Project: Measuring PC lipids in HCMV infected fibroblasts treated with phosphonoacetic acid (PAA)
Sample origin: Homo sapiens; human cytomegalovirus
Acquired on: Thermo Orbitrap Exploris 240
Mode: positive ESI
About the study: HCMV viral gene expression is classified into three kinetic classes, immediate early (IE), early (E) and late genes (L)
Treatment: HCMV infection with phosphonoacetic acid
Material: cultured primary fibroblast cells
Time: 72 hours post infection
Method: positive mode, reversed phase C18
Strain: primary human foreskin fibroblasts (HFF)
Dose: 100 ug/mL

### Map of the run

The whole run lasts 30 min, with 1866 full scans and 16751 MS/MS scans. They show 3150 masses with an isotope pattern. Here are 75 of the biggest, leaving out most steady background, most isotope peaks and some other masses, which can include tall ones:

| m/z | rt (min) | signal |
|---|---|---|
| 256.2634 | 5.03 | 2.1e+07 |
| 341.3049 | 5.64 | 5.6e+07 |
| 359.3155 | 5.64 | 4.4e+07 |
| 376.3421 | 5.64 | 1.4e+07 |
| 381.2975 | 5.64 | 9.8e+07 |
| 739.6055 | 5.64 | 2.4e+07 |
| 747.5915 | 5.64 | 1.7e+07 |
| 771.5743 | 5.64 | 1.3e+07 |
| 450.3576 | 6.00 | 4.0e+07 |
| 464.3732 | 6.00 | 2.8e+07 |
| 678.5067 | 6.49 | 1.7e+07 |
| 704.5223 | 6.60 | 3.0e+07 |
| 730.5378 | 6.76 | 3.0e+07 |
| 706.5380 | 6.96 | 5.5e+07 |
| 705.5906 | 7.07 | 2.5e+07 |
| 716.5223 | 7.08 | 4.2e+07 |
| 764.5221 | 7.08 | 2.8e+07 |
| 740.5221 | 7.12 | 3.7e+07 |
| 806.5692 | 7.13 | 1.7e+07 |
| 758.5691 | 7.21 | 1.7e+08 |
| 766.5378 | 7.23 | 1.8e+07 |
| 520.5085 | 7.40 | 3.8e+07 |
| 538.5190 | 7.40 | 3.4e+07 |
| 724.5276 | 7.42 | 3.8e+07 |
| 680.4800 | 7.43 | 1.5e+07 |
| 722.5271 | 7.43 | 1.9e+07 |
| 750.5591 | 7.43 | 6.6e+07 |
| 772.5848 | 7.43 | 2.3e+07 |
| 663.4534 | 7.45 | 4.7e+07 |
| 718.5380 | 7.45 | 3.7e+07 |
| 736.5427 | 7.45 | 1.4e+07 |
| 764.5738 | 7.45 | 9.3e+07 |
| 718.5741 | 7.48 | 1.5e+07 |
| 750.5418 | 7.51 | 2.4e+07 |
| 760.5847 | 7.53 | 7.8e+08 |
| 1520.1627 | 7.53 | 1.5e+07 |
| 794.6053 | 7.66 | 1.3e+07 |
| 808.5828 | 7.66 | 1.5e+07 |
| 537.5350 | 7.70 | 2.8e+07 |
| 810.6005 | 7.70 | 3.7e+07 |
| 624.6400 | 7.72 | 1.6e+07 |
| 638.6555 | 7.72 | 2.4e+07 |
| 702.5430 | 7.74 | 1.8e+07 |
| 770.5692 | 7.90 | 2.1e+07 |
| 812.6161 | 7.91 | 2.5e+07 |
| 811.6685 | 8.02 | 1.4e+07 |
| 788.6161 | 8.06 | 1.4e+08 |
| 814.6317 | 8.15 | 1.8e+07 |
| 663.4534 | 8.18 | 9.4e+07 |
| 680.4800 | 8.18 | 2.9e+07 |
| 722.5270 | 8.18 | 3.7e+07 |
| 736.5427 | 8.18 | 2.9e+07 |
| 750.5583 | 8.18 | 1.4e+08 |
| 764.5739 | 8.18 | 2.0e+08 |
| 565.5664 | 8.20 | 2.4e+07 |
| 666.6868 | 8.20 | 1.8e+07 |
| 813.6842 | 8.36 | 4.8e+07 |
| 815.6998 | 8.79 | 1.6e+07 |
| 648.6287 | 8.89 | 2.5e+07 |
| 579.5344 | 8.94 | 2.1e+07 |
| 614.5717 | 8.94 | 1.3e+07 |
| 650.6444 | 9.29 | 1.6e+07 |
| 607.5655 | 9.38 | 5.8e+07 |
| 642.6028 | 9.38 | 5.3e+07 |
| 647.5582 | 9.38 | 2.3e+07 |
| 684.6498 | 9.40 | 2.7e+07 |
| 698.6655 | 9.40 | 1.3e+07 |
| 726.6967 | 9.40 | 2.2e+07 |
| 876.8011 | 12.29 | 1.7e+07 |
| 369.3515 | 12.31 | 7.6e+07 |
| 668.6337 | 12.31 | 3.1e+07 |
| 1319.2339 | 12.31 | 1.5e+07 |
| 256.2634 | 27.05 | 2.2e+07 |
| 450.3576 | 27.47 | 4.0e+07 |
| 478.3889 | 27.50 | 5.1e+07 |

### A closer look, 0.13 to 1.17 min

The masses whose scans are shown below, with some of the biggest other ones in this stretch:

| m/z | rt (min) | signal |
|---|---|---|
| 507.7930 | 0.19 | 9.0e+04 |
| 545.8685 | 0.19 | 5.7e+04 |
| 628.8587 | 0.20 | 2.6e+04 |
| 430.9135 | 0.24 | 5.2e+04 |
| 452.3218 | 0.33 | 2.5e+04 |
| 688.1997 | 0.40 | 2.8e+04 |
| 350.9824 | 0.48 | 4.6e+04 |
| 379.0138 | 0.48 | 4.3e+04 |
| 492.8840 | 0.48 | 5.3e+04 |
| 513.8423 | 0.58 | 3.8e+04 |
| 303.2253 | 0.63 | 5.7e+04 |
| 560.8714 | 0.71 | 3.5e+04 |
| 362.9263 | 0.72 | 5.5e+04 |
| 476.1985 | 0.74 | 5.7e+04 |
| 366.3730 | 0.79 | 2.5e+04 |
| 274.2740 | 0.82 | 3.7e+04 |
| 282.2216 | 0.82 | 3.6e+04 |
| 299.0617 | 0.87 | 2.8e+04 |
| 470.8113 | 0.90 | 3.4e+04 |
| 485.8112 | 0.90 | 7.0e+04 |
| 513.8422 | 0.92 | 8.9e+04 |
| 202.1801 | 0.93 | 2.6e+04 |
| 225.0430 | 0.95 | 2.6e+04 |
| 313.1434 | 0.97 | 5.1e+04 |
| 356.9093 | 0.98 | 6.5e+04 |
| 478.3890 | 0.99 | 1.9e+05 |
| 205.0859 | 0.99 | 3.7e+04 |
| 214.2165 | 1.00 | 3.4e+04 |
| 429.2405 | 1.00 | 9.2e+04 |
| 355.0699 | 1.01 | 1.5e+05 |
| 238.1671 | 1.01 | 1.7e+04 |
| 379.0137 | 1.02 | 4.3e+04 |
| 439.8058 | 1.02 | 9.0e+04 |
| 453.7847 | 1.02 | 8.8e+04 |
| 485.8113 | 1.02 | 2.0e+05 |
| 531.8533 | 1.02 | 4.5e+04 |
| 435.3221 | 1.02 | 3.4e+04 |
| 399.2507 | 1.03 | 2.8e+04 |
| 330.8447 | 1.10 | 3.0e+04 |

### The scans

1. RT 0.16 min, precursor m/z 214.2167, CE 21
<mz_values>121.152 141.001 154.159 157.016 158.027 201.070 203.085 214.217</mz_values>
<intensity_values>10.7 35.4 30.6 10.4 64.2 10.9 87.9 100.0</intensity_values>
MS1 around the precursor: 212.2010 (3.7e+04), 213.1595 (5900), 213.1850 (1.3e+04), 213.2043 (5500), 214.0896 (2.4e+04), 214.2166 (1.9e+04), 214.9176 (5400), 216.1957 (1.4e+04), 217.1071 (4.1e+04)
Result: Tentative composition C13H28NO+. This spectrum alone may not be enough to confirm it. Some main peaks are unassigned, so the spectrum may be mixed. The spectrum may be mixed.

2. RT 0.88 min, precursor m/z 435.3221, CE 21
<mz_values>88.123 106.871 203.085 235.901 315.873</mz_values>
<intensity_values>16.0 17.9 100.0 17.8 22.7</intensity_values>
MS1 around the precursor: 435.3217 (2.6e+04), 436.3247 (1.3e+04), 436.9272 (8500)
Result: Ranked ion formulas (unconfirmed): C25H43N2O4+ 0.26. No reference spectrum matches.

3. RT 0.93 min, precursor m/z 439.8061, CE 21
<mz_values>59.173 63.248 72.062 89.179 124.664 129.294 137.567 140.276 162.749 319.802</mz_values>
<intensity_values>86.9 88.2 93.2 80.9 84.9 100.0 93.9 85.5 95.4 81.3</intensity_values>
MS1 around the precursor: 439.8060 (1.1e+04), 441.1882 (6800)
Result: Likely inorganic or metal-containing ion. A better scan would help confirm this.

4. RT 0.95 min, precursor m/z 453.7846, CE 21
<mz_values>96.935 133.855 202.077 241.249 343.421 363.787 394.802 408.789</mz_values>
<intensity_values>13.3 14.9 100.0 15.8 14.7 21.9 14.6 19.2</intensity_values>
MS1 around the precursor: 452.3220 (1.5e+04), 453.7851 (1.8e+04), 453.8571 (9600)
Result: Likely inorganic or metal-containing ion. A better scan would help confirm this.

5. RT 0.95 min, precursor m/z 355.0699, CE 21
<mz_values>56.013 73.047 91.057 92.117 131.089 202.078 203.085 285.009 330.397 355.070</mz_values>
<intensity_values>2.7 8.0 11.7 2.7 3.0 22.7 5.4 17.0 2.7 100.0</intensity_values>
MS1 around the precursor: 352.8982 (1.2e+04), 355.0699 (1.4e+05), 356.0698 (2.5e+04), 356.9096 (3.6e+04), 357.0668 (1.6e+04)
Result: Likely siloxane background ion.

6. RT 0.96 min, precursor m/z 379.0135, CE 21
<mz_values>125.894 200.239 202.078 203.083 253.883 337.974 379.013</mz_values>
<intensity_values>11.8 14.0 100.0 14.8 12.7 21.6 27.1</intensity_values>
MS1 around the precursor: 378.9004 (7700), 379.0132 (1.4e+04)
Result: Likely inorganic or metal-containing ion. A better scan would help confirm this.

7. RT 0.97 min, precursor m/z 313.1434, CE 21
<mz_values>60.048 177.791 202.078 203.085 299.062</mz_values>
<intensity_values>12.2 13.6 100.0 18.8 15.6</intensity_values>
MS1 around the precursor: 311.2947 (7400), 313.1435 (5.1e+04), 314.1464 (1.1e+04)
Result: Tentative composition C19H21O4+.
Peak formulas, by exact mass: 202.078 = C16H10+• | 203.085 = C16H11+

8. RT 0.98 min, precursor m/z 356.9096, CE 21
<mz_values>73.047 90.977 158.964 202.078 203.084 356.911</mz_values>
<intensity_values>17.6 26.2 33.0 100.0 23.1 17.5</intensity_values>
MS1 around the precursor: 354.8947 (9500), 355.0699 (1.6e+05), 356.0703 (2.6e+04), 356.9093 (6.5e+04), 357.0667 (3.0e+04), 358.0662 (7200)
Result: Likely inorganic or metal-containing ion. A better scan would help confirm this.

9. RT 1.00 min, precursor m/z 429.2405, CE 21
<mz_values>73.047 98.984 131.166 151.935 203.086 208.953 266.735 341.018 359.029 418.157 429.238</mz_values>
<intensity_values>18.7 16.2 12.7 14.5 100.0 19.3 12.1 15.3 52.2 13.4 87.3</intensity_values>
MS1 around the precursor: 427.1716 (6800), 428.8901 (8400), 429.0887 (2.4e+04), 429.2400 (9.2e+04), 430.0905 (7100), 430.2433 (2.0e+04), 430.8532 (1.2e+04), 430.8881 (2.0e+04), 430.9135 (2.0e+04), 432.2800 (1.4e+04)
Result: Likely siloxane background ion. A better scan would help confirm this.

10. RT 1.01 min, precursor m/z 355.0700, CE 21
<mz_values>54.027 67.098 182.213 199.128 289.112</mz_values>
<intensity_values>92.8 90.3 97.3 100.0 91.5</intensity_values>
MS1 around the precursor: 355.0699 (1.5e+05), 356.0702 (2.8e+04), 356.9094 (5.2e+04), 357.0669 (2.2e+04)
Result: Likely siloxane background ion. A better scan would help confirm this.

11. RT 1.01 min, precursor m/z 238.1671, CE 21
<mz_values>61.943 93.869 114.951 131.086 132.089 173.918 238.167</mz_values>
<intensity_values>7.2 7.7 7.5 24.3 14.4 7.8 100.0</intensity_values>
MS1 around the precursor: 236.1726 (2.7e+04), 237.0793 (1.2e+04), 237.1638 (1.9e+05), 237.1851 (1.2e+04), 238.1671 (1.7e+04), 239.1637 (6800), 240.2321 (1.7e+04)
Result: Ion formula C18H21+; adduct and structure open. What was isolated is the M+1 isotope of that ion.

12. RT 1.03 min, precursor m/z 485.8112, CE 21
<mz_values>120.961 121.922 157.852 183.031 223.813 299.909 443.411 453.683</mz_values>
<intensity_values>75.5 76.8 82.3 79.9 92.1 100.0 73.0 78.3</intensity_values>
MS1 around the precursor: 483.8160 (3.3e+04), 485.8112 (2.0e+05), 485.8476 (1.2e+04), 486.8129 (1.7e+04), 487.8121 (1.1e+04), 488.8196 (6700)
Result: Likely inorganic or metal-containing ion.

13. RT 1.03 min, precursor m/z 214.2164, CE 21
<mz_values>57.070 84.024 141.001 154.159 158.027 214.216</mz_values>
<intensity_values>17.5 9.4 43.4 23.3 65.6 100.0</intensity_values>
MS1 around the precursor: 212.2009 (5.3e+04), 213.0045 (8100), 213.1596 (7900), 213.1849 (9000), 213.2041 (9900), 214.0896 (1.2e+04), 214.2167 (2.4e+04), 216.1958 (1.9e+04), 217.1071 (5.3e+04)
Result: Tentative composition C13H28NO+.

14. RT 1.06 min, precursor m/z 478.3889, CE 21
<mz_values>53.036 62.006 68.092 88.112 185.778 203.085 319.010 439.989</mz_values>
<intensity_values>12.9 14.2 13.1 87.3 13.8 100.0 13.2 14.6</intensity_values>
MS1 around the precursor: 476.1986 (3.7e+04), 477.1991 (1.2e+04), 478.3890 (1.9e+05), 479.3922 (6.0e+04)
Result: Tentative composition C29H52NO4+.

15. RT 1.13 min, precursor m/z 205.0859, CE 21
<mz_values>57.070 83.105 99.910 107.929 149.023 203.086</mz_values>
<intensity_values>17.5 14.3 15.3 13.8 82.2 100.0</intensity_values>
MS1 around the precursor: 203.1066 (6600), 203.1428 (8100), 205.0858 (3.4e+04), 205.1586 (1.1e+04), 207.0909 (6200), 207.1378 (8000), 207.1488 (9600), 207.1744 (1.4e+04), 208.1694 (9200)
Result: Tentative composition C12H13O3+.

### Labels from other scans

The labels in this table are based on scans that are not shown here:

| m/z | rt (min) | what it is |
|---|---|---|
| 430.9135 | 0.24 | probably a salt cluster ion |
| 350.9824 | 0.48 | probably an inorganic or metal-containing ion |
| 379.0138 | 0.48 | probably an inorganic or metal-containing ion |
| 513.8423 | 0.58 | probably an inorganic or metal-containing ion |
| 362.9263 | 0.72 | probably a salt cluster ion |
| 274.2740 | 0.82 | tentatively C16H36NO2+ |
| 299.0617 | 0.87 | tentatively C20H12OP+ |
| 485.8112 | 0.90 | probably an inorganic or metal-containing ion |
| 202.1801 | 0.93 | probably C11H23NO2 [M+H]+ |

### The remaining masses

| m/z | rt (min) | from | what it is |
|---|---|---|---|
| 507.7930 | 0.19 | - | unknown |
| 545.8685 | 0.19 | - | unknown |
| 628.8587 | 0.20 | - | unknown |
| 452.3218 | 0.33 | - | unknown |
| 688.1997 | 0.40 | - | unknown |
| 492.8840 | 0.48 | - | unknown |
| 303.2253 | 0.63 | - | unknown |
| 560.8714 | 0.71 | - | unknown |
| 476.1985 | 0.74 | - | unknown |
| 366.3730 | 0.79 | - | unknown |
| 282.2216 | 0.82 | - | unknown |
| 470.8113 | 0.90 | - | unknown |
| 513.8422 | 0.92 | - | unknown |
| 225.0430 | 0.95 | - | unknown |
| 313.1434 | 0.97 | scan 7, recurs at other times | tentatively C19H21O4+ (perhaps background, or a peak's tail) |
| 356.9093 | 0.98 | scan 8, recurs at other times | probably an inorganic or metal-containing ion (perhaps background, or a peak's tail) |
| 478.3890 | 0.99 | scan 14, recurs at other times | tentatively C29H52NO4+ (perhaps background, or a peak's tail) |
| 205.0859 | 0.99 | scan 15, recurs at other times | tentatively C12H13O3+ (perhaps background, or a peak's tail) |
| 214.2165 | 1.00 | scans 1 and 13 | tentatively C13H28NO+ (the spectrum may be mixed) |
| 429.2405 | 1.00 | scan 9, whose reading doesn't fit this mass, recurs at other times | unknown (perhaps background, or a peak's tail) |
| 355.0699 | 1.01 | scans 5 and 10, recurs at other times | probably a siloxane background ion (perhaps background, or a peak's tail) |
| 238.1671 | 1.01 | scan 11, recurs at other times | perhaps an isotope peak of C18H21+ (perhaps background, or a peak's tail) |
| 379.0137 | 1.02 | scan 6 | probably an inorganic or metal-containing ion |
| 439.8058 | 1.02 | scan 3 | probably an inorganic or metal-containing ion |
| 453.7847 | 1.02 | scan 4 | probably an inorganic or metal-containing ion |
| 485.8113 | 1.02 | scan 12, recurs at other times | probably an inorganic or metal-containing ion (perhaps background, or a peak's tail) |
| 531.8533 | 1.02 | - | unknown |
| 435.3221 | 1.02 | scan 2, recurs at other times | unknown (perhaps background, or a peak's tail) |
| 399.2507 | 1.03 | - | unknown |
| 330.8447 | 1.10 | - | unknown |